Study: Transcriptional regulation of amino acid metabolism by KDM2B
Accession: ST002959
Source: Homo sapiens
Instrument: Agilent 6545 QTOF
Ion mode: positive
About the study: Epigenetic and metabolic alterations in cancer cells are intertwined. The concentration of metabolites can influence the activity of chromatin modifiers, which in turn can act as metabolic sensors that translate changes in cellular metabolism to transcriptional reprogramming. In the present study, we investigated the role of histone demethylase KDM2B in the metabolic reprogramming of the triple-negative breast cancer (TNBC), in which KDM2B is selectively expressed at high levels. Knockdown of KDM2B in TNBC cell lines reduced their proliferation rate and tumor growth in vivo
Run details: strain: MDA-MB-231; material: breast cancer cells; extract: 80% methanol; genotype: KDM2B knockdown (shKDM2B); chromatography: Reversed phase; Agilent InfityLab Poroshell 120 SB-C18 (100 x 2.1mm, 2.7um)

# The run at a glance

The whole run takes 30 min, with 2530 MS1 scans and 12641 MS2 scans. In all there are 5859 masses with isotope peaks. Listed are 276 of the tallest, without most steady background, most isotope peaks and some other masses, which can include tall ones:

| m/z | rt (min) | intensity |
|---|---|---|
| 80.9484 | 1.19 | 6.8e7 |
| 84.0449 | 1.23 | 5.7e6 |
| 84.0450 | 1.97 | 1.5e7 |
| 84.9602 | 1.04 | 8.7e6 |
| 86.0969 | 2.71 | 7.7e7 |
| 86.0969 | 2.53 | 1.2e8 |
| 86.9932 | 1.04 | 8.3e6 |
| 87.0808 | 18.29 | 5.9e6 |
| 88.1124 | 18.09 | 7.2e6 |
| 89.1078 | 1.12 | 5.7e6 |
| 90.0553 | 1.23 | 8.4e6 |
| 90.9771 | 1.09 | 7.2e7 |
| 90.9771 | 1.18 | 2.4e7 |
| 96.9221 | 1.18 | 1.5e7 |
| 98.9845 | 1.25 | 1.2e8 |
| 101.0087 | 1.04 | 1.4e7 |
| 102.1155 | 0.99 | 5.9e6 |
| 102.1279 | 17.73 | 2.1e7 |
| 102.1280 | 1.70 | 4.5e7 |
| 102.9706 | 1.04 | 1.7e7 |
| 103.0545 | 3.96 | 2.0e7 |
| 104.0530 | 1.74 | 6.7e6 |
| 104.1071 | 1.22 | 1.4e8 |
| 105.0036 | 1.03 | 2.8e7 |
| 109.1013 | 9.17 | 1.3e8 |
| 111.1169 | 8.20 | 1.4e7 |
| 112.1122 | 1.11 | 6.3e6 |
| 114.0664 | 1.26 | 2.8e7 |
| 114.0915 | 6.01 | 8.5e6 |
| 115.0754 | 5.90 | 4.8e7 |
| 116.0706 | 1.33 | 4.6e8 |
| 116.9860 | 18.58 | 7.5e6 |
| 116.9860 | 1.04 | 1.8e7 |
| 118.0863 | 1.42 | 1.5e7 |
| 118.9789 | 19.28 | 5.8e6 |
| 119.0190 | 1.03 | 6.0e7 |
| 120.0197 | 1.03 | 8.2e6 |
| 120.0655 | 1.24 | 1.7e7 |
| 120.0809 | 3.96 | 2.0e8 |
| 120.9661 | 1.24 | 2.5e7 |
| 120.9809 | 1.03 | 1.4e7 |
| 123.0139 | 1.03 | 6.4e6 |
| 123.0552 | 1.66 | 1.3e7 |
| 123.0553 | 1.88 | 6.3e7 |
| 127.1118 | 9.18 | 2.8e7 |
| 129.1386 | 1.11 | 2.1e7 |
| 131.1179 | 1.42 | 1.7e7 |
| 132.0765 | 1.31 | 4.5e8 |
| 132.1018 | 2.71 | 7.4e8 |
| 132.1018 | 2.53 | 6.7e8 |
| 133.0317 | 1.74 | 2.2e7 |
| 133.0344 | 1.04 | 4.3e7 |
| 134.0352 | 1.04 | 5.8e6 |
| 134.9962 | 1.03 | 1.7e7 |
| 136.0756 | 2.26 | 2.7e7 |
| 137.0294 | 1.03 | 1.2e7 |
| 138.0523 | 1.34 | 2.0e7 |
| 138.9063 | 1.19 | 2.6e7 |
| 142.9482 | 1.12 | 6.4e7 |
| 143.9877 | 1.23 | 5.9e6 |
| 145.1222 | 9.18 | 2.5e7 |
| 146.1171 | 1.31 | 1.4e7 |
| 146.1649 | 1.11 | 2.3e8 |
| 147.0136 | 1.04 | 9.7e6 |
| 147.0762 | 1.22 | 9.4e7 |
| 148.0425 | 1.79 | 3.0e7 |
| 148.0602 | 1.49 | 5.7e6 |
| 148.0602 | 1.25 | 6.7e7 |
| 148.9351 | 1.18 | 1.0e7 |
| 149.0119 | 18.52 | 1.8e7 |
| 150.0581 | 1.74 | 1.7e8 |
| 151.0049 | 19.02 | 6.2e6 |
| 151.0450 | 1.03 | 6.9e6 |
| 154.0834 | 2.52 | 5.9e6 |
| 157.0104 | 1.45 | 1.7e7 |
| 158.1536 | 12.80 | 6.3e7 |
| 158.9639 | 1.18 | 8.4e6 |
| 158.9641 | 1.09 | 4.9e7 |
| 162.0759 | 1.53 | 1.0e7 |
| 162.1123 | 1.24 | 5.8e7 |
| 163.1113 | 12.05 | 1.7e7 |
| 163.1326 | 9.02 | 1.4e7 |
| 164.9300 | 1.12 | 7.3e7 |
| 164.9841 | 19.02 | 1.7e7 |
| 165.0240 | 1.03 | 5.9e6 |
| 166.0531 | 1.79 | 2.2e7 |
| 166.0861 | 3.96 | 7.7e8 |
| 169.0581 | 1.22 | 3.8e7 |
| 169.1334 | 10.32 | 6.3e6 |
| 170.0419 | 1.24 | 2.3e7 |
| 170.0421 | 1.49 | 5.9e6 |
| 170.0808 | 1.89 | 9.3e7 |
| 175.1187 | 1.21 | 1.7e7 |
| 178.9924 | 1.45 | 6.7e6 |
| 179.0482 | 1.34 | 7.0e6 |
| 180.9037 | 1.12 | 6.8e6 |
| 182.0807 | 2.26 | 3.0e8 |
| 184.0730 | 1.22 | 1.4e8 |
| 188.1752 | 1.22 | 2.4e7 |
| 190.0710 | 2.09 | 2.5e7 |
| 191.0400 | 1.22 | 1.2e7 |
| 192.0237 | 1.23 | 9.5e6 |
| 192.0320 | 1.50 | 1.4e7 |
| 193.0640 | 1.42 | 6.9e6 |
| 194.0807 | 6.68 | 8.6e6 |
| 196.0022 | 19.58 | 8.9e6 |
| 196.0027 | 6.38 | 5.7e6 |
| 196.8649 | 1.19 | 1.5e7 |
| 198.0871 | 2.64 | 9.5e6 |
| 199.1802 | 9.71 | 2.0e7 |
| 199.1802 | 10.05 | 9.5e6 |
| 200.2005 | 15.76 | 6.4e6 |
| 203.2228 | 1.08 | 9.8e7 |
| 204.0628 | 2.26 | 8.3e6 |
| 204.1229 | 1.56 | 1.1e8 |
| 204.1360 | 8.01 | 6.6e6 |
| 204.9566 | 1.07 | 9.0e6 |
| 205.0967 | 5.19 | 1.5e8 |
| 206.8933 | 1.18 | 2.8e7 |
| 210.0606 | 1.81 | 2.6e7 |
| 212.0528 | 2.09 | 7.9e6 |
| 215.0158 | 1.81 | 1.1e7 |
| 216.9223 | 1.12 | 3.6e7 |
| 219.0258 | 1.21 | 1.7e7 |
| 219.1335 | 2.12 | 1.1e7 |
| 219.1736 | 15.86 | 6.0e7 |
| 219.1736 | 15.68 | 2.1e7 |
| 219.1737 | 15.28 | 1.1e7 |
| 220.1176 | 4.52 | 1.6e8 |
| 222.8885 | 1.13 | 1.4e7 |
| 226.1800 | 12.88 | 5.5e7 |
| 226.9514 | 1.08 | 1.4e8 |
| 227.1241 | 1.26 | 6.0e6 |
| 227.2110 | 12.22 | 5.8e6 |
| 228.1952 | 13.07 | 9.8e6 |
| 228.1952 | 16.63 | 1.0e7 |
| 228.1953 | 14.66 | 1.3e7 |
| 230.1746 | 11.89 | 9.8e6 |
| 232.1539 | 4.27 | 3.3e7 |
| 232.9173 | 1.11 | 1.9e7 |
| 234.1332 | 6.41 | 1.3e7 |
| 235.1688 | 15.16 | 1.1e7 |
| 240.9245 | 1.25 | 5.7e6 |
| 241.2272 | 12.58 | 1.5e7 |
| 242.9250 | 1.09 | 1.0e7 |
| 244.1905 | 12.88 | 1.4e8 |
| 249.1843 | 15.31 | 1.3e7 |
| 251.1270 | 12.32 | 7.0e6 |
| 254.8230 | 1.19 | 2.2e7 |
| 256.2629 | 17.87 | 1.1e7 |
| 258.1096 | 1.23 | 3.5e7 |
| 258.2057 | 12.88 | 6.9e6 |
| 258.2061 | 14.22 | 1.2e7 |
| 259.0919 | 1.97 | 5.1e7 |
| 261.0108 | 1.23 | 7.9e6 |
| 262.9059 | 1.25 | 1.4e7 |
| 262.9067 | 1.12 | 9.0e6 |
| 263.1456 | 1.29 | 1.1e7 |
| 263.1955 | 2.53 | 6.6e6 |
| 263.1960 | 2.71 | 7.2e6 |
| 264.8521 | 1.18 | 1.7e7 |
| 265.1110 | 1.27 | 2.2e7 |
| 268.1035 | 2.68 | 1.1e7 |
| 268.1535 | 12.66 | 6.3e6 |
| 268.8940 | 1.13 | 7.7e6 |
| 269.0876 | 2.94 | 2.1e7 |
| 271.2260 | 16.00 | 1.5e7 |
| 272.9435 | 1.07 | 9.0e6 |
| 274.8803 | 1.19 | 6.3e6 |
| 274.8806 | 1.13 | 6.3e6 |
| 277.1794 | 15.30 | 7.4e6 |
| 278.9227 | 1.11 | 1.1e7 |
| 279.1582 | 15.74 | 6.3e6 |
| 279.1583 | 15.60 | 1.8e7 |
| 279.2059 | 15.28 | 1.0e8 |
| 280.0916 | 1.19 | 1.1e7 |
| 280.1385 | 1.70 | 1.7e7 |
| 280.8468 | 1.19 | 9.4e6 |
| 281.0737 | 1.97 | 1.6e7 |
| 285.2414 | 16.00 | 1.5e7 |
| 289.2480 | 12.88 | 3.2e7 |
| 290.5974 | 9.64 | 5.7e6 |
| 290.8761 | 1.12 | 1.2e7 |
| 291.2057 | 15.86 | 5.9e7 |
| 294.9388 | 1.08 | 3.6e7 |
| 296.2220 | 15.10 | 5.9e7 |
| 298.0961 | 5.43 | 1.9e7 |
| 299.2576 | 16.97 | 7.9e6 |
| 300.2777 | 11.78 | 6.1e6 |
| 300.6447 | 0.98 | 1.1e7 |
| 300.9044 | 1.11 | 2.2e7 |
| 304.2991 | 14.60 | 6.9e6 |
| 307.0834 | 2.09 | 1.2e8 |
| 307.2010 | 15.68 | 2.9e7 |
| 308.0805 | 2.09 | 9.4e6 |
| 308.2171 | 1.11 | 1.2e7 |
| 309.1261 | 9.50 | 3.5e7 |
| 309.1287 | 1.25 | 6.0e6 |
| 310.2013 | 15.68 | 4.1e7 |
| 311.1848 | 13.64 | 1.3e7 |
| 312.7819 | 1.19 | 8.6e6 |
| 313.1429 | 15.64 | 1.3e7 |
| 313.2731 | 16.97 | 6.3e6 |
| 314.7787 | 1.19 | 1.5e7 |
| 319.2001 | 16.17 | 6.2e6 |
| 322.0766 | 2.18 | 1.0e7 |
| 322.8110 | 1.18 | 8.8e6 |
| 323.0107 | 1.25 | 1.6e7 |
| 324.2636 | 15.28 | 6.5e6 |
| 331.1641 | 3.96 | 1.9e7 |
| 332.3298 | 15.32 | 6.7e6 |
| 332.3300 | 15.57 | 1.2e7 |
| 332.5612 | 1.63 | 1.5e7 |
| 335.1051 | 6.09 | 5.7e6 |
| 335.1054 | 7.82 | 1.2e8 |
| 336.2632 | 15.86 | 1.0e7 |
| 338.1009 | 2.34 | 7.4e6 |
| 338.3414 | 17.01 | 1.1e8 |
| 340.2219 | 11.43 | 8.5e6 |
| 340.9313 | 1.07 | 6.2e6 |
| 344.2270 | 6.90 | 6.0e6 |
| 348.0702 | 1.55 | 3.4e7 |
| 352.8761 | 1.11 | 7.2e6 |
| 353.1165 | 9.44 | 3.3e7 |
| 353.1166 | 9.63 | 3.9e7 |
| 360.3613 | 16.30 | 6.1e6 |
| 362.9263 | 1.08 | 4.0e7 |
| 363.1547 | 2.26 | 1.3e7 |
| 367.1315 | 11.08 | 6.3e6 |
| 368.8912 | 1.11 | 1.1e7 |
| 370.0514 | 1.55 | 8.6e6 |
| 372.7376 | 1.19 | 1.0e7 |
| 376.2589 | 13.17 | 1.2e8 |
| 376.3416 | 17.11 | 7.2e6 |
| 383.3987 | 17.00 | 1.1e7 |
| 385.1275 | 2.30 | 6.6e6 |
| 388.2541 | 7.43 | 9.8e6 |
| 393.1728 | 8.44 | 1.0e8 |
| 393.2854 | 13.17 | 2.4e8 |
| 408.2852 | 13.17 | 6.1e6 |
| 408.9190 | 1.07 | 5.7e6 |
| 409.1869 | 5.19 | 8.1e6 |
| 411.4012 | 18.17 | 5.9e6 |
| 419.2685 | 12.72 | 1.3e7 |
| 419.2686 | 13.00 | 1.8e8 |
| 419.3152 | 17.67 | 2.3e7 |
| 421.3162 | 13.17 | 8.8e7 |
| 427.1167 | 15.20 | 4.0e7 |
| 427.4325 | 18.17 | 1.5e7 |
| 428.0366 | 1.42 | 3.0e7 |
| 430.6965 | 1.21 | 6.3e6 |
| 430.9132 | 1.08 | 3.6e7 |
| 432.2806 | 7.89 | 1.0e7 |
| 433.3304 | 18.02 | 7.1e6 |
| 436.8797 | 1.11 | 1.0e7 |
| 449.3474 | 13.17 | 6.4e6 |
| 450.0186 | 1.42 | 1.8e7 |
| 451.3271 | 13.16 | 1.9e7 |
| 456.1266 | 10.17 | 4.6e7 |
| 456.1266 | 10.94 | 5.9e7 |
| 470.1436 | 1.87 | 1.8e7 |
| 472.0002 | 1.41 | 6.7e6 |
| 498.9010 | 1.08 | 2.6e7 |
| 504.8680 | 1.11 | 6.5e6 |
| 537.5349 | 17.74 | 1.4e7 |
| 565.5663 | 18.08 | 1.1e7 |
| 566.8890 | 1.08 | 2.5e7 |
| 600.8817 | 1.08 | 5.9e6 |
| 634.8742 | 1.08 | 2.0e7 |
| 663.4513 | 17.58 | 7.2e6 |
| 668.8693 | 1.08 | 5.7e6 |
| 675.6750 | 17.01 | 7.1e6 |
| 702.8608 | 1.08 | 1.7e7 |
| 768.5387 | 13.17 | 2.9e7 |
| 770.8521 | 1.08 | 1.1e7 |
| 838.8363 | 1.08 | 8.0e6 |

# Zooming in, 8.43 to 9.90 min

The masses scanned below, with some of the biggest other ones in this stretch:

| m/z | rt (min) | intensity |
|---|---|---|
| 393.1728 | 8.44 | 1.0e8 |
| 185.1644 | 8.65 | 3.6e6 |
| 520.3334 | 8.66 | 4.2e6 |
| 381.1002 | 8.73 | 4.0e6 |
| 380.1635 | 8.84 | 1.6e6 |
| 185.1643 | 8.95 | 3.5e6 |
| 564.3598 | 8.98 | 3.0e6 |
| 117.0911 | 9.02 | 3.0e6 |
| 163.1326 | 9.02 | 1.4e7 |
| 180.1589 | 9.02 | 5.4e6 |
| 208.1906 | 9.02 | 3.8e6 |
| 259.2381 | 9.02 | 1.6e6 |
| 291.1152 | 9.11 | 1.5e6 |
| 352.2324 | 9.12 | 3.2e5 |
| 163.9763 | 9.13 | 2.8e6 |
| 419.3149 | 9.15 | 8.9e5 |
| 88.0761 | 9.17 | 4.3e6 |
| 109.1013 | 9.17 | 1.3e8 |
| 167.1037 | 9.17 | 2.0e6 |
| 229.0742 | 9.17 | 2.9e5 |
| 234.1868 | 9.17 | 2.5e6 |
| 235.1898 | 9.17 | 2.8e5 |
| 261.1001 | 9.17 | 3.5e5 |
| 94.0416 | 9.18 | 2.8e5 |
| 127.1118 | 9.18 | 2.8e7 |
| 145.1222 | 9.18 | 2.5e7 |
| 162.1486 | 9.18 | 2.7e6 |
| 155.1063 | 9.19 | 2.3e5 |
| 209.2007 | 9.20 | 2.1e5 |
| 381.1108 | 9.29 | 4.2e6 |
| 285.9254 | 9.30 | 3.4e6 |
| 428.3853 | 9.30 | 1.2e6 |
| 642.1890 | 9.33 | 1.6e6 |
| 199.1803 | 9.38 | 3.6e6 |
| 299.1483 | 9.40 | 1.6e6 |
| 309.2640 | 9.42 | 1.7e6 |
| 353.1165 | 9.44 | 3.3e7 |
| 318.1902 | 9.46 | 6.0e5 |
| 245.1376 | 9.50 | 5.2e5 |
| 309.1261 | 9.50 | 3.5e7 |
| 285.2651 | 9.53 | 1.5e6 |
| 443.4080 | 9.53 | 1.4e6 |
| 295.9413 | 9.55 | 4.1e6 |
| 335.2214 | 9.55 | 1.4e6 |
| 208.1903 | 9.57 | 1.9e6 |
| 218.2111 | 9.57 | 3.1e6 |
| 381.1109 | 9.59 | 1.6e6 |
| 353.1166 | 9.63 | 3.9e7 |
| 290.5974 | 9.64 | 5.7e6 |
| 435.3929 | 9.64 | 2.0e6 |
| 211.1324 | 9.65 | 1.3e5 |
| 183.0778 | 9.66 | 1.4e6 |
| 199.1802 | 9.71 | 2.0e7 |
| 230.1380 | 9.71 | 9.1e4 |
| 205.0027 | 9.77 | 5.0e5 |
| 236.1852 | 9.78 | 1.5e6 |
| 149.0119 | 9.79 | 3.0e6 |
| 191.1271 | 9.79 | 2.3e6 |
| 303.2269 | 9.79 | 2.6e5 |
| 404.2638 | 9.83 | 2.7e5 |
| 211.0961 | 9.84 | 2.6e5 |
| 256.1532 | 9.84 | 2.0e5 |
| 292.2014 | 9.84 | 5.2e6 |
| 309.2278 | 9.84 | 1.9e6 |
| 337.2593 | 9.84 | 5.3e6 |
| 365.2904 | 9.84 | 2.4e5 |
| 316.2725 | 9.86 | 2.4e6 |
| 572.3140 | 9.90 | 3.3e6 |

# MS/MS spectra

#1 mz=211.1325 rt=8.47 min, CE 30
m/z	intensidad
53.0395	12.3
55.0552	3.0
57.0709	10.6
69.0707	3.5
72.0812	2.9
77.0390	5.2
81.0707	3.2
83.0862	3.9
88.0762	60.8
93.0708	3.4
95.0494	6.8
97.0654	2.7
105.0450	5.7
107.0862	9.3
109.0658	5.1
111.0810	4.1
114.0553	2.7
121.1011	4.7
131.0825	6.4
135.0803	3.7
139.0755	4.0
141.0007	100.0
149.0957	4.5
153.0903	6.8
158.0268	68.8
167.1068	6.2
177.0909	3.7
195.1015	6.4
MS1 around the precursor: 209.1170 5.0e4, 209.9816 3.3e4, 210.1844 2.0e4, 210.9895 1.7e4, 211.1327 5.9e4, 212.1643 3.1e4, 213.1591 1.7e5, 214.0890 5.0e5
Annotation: Best ion formula, uncertain: C12H19O3+. Much of the strong signal is not assigned to this ion.

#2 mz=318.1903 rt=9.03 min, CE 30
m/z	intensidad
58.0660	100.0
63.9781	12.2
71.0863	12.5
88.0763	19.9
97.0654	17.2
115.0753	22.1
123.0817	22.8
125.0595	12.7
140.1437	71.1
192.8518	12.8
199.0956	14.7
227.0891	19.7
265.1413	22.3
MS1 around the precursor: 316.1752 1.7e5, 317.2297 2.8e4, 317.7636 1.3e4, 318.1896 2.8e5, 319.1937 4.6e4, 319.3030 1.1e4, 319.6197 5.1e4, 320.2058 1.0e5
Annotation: Best ion formula, uncertain: C15H28NO6+.
Fragment ions:
  m/z 71.0863 C5H11+
  m/z 97.0654 C6H9O+
  m/z 115.0753 C6H11O2+
  m/z 123.0817 C8H11O+
  m/z 125.0595 C7H9O2+

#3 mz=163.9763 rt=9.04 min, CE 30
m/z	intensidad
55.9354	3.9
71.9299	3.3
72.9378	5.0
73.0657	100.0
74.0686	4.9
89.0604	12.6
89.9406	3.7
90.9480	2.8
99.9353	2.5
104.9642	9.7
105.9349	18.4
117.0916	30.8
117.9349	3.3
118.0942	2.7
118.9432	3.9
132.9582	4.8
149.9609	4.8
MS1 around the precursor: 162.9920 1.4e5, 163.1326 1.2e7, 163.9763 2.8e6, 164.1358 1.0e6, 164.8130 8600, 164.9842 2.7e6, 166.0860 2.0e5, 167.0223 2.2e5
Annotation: Likely inorganic or metal-containing ion.

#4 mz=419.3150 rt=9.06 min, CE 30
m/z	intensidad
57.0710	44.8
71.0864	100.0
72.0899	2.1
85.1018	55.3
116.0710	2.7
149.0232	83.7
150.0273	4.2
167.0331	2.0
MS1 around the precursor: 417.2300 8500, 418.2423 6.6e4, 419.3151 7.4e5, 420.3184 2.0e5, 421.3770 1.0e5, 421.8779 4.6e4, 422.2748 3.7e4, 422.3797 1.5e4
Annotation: By mass alone: 85.1018 C6H13+, 71.0864 C5H11+. Formula: undetermined. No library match.

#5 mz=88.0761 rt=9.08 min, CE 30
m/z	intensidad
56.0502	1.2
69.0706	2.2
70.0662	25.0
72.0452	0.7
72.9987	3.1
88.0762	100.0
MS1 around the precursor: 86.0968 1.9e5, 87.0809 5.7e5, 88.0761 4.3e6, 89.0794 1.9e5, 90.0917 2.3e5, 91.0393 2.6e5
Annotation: Precursor loses H2O to 70.0662. Formula: undetermined. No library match.

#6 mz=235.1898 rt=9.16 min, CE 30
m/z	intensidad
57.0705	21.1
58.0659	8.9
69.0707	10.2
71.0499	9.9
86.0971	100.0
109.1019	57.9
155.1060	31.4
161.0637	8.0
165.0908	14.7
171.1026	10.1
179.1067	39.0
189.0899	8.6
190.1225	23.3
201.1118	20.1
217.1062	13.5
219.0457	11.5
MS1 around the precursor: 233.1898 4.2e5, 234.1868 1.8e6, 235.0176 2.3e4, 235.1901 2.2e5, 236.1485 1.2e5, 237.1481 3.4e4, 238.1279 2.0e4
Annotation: By mass alone: 86.0971 C5H12N+, 58.0659 C3H8N+, 57.0705 C4H9+. Formula: undetermined. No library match.

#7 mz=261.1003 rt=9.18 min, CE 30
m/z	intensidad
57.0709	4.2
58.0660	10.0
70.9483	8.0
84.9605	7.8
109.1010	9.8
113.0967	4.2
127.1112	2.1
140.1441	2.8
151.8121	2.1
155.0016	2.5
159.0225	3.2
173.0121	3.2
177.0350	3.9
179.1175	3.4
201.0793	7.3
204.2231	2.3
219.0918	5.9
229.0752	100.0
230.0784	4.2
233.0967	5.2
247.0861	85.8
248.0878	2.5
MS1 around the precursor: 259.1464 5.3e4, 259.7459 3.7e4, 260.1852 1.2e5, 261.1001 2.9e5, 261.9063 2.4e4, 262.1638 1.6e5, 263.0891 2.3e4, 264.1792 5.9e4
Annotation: Precursor loses CH4O to 229.0752. By mass alone: 109.1010 C8H13+. Formula: undetermined. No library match.

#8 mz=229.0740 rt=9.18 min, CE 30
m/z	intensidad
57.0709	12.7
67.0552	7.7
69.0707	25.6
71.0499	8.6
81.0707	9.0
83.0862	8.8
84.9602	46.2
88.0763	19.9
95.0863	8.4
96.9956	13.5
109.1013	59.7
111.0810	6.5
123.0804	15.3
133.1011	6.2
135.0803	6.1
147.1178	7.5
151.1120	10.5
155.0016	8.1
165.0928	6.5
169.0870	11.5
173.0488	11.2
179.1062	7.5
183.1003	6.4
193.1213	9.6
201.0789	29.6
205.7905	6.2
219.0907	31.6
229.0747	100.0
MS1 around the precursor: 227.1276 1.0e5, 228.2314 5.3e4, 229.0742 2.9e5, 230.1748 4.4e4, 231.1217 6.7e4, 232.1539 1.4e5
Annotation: By mass alone: 111.0810 C7H11O+, 109.1013 C8H13+, 95.0863 C7H11+, 88.0763 C4H10NO+, 83.0862 C6H11+, 81.0707 C6H9+, 71.0499 C4H7O+, 69.0707 C5H9+. Formula: undetermined. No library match.

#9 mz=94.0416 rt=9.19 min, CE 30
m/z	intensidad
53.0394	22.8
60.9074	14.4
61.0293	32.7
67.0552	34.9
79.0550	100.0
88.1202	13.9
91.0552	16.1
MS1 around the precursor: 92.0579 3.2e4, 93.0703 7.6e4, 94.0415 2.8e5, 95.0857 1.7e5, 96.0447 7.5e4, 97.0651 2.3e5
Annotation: Formula: undetermined. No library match.

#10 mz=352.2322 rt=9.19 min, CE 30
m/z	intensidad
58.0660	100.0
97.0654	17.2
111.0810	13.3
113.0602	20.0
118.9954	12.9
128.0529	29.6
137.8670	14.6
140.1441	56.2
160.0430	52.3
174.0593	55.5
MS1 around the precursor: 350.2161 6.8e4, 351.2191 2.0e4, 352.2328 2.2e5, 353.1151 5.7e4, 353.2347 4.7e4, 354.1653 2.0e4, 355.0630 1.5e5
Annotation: Best ion formula, uncertain: C16H34NO7+. A better scan would help confirm this.
Fragment ions:
  m/z 58.0660 C3H8N+
  m/z 97.0654 C6H9O+
  m/z 111.0810 C7H11O+
  m/z 113.0602 C6H9O2+
  m/z 140.1441 C9H18N+

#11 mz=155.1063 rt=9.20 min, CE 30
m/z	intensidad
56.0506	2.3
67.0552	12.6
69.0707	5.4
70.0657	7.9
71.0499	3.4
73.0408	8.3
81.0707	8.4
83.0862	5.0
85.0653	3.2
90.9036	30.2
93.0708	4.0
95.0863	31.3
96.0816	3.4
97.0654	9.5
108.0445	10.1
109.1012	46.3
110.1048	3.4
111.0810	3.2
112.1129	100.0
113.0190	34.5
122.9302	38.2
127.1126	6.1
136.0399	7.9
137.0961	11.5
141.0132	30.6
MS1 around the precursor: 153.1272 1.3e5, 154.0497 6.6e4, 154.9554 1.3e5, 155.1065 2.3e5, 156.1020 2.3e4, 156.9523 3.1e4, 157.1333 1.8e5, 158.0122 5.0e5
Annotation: C9H15O2+; most likely C9H14O2 as [M+H]+. No structure assigned. Much of the strong signal is not assigned to this ion.

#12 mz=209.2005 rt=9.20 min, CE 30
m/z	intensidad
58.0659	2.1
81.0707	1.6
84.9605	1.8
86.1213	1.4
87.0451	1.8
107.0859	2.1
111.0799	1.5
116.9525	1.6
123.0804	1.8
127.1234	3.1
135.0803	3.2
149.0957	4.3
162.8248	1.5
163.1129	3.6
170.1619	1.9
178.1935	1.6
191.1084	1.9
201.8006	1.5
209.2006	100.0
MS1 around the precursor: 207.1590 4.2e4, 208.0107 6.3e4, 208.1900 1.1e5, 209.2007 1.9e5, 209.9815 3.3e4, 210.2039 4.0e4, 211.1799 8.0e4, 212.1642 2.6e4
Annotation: Best ion formula, uncertain: C13H25N2+. This spectrum alone may not be enough to confirm it.

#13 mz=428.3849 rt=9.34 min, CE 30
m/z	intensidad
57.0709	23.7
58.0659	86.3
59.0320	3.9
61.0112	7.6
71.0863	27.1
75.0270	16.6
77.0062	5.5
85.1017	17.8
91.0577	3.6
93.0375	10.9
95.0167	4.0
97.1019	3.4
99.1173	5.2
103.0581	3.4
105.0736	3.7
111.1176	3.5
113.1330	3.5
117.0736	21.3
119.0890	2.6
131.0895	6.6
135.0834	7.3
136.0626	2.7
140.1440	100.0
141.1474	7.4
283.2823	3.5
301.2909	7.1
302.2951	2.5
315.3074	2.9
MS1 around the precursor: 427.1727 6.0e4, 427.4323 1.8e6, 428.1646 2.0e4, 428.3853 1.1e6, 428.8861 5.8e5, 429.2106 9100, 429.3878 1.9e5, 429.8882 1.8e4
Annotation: By mass alone: 140.1440 C9H18N+, 99.1173 C7H15+, 85.1017 C6H13+, 71.0863 C5H11+, 58.0659 C3H8N+. Ranked ion formulas (unconfirmed): C24H50N3O3+ 0.08. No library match.

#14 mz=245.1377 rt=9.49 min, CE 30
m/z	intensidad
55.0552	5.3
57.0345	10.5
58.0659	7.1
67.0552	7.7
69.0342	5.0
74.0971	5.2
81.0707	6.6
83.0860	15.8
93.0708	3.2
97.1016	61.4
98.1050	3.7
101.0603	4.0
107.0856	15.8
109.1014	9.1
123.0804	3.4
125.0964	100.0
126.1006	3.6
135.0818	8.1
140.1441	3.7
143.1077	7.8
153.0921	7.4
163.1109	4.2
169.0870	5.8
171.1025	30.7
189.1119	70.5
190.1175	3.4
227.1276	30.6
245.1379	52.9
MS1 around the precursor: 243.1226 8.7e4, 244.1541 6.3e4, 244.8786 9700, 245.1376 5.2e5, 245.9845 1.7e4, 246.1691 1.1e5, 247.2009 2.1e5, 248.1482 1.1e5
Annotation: Ion formula C12H21O5+; adduct and structure open.
Fragment ions:
  m/z 55.0552 C4H7+
  m/z 57.0345 C3H5O+
  m/z 67.0552 C5H7+
  m/z 69.0342 C4H5O+
  m/z 81.0707 C6H9+
  m/z 83.0860 C6H11+
  m/z 97.1016 C7H13+
  m/z 101.0603 C5H9O2+
  m/z 107.0856 C8H11+
  m/z 109.1014 C8H13+
  m/z 125.0964 C8H13O+
  m/z 135.0818 C9H11O+
  m/z 143.1077 C8H15O2+
  m/z 153.0921 C9H13O2+
  m/z 169.0870 C9H13O3+
  m/z 171.1025 C9H15O3+
  m/z 189.1119 C9H17O4+
  m/z 227.1276 C12H19O4+
  m/z 245.1379 C12H21O5+ (precursor)

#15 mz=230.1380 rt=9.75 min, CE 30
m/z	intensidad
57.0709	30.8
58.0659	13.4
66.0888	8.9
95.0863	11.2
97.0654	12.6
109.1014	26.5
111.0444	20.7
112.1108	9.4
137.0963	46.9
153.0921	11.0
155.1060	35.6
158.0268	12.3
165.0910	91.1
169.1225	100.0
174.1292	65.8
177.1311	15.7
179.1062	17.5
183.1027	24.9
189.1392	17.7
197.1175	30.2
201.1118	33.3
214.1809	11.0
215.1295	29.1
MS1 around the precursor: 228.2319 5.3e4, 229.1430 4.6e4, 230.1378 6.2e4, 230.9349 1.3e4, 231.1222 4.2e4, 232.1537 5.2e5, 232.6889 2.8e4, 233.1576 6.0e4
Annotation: Best ion formula, uncertain: C11H20NO4+.
Fragment ions:
  m/z 57.0709 C4H9+
  m/z 58.0659 C3H8N+
  m/z 95.0863 C7H11+
  m/z 97.0654 C6H9O+
  m/z 109.1014 C8H13+
  m/z 111.0444 C6H7O2+
  m/z 137.0963 C9H13O+
  m/z 153.0921 C9H13O2+
  m/z 165.0910 C10H13O2+
  m/z 169.1225 C10H17O2+
  m/z 183.1027 C10H15O3+

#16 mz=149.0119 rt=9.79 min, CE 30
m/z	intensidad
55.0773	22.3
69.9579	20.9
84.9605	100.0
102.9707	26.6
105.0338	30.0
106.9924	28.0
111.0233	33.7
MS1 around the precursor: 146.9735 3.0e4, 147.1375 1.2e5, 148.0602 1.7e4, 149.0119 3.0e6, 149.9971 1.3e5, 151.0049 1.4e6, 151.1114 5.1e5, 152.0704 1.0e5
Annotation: Likely inorganic or metal-containing ion.

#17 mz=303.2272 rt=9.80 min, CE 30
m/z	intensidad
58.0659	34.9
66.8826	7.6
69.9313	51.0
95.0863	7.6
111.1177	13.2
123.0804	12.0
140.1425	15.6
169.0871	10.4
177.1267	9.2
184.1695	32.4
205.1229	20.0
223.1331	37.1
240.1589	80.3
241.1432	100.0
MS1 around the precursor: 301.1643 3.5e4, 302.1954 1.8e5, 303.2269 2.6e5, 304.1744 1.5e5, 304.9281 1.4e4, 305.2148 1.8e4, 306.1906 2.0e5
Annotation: By mass alone: 111.1177 C8H15+, 95.0863 C7H11+, 58.0659 C3H8N+. Formula: undetermined. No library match.

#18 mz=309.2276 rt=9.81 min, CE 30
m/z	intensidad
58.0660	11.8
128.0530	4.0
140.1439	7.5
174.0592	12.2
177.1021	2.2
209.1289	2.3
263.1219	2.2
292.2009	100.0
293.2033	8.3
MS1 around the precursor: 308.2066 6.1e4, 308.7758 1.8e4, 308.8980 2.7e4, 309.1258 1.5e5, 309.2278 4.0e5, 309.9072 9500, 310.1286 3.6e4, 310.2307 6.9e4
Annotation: Ion formula C16H29N4O2+; adduct and structure open. Another ion of the same compound would help confirm this.

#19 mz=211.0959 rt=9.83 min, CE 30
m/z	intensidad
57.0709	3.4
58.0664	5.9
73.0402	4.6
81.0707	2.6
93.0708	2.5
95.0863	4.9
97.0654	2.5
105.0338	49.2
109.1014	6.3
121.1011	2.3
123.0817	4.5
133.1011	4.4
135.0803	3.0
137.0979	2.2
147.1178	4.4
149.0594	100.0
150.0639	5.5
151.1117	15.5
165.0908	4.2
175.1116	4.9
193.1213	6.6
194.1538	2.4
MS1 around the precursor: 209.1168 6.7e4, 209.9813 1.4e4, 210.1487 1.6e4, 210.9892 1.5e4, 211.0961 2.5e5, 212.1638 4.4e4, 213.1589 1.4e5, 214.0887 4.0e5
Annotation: [M+H]+ of C11H14O4; best candidate, uncertain: 2-(2-Hydroxyethoxy)ethyl benzoate, O=C(OCCOCCO)c1ccccc1. Class: Benzene and substituted derivatives.
Fragment ions:
  m/z 95.0863 C7H11+
  m/z 105.0338 C7H5O+
  m/z 109.1014 C8H13+
  m/z 123.0817 C8H11O+
  m/z 133.1011 C10H13+
  m/z 149.0594 C9H9O2+
  m/z 165.0908 C10H13O2+
Ranked candidates for C11H14O4 [M+H]+:
  0.53 2-(2-Hydroxyethoxy)ethyl benzoate, O=C(OCCOCCO)c1ccccc1
  0.47 not listed

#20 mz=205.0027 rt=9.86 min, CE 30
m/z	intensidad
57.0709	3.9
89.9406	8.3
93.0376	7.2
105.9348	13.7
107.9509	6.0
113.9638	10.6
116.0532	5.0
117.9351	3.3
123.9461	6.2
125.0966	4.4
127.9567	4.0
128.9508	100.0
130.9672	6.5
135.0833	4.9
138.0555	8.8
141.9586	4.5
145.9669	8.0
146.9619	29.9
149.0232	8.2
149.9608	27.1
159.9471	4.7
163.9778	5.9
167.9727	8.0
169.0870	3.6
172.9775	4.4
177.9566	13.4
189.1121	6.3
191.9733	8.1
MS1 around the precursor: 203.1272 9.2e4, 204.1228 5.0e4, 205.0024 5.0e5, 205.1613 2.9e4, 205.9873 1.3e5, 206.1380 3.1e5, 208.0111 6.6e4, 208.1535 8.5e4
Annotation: Likely inorganic or metal-containing ion.

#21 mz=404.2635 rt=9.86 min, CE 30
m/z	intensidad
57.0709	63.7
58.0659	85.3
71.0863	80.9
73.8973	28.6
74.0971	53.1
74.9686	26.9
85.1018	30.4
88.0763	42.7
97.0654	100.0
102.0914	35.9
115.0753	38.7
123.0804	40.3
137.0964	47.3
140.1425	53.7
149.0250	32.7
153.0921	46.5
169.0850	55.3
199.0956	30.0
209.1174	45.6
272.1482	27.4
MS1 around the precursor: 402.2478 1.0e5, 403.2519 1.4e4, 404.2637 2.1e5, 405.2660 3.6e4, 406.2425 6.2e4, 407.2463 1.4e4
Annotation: Best ion formula, uncertain: C20H38NO7+. A better scan would help confirm this.
Fragment ions:
  m/z 57.0709 C4H9+
  m/z 71.0863 C5H11+
  m/z 85.1018 C6H13+
  m/z 97.0654 C6H9O+
  m/z 115.0753 C6H11O2+
  m/z 123.0804 C8H11O+
  m/z 137.0964 C9H13O+
  m/z 153.0921 C9H13O2+
  m/z 209.1174 C12H17O3+

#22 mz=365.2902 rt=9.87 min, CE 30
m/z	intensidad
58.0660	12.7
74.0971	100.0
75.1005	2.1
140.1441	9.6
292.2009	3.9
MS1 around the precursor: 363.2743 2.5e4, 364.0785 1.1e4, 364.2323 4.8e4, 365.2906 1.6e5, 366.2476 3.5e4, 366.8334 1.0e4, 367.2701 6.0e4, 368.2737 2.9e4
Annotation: By mass alone: 140.1441 C9H18N+, 74.0971 C4H12N+. Ranked ion formulas (unconfirmed): C20H37N4O2+ 0.43. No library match.

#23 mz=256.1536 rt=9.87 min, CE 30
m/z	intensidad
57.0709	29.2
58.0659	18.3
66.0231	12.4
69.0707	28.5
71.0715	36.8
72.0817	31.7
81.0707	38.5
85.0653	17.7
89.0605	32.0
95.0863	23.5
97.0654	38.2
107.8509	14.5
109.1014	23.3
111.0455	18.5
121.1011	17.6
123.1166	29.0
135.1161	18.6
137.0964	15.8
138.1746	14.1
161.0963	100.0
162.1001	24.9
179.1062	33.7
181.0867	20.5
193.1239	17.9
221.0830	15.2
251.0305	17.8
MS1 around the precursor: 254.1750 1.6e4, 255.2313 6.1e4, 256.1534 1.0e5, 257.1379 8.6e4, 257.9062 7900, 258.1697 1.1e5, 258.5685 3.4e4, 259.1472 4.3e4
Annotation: Best ion formula, uncertain: C13H22NO4+.
Fragment ions:
  m/z 57.0709 C4H9+
  m/z 58.0659 C3H8N+
  m/z 69.0707 C5H9+
  m/z 72.0817 C4H10N+
  m/z 81.0707 C6H9+
  m/z 85.0653 C5H9O+
  m/z 89.0605 C4H9O2+
  m/z 95.0863 C7H11+
  m/z 97.0654 C6H9O+
  m/z 109.1014 C8H13+
  m/z 121.1011 C9H13+
  m/z 123.1166 C9H15+
  m/z 137.0964 C9H13O+
  m/z 161.0963 C11H13O+
  m/z 181.0867 C10H13O3+
  m/z 193.1239 C12H17O2+

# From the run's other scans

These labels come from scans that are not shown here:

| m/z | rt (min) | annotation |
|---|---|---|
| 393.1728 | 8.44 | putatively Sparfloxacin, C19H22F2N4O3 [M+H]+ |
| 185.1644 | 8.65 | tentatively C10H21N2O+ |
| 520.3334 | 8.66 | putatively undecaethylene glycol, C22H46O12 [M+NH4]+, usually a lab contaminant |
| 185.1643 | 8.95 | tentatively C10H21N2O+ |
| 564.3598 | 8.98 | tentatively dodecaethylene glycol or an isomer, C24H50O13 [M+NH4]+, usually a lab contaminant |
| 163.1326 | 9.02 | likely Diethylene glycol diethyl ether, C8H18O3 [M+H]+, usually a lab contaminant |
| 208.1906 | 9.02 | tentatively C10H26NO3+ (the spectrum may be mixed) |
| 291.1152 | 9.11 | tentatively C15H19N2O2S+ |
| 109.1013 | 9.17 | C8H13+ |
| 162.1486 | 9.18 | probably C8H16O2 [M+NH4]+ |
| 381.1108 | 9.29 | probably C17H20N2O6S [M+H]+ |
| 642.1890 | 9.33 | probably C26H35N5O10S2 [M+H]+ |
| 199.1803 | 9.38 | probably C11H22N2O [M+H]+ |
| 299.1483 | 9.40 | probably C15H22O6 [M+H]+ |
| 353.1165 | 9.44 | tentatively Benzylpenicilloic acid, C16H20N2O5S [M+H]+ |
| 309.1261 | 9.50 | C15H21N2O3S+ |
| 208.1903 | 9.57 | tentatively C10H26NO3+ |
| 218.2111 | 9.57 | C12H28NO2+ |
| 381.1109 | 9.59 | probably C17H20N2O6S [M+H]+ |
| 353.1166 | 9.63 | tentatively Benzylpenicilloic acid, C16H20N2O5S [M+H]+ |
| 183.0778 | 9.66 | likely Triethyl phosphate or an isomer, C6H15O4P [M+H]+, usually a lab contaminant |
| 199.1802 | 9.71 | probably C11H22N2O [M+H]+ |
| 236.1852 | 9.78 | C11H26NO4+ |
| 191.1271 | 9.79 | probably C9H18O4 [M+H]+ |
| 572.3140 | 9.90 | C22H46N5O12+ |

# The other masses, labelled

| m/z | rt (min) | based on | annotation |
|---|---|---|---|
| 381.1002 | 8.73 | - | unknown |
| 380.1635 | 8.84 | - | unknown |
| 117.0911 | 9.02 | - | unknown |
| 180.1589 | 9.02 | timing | probably [M+NH4]+ of the molecule that gives 163.1326 (likely Diethylene glycol diethyl ether), usually a lab contaminant |
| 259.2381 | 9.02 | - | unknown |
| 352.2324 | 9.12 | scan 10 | tentatively C16H34NO7+ |
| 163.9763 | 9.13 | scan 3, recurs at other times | probably an inorganic or metal-containing ion (perhaps background, or a peak's tail) |
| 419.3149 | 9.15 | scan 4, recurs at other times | unknown (perhaps background, or a peak's tail) |
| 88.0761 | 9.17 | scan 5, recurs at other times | unknown (perhaps background, or a peak's tail) |
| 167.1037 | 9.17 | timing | probably [M+Na]+ of the molecule that gives 162.1486 (C8H16O2) |
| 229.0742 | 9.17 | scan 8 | unknown |
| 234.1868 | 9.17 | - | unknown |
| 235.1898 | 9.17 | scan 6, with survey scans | probably an isotope peak of 234.1868 |
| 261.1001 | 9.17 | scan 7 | unknown |
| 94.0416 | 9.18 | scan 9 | unknown |
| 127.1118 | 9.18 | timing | probably [M+H-H2O]+ of the molecule that gives 162.1486 (C8H16O2) |
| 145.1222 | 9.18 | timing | probably [M+H]+ of the molecule that gives 162.1486 (C8H16O2) |
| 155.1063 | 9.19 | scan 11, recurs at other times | probably C9H14O2 [M+H]+ (the spectrum may be mixed) (perhaps background, or a peak's tail) |
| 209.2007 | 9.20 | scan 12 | tentatively C13H25N2+ |
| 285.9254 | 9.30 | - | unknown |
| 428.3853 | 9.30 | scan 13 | unknown |
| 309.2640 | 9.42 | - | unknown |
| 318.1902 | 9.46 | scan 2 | tentatively C15H28NO6+ |
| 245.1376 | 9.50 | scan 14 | C12H21O5+ |
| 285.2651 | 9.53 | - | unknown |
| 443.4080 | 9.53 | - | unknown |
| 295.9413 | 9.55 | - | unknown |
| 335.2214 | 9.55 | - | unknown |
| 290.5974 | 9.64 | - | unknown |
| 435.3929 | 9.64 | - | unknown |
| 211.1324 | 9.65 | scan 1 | tentatively C12H19O3+ (the spectrum may be mixed) |
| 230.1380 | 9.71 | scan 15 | tentatively C11H20NO4+ |
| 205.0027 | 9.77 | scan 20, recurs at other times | probably an inorganic or metal-containing ion (perhaps background, or a peak's tail) |
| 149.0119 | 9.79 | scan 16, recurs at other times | probably an inorganic or metal-containing ion (perhaps background, or a peak's tail) |
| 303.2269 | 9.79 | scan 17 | unknown |
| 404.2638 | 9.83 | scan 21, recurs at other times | tentatively C20H38NO7+ (perhaps background, or a peak's tail) |
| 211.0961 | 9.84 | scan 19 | tentatively 2-(2-Hydroxyethoxy)ethyl benzoate, C11H14O4 [M+H]+, usually a lab contaminant |
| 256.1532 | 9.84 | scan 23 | tentatively C13H22NO4+ |
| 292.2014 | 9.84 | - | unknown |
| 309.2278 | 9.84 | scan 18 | probably C16H29N4O2+ |
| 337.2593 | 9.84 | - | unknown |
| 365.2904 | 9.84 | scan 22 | unknown |
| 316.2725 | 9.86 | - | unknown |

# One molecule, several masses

- At 9.02 min, 2 masses probably come from one molecule, likely Diethylene glycol diethyl ether (C8H18O3), usually a lab contaminant: 163.1326 [M+H]+ and 180.1589 [M+NH4]+.
- At 9.18 min, 4 masses probably come from one molecule, C8H16O2: 162.1486 [M+NH4]+, 145.1222 [M+H]+, 167.1037 [M+Na]+ and 127.1118 [M+H-H2O]+.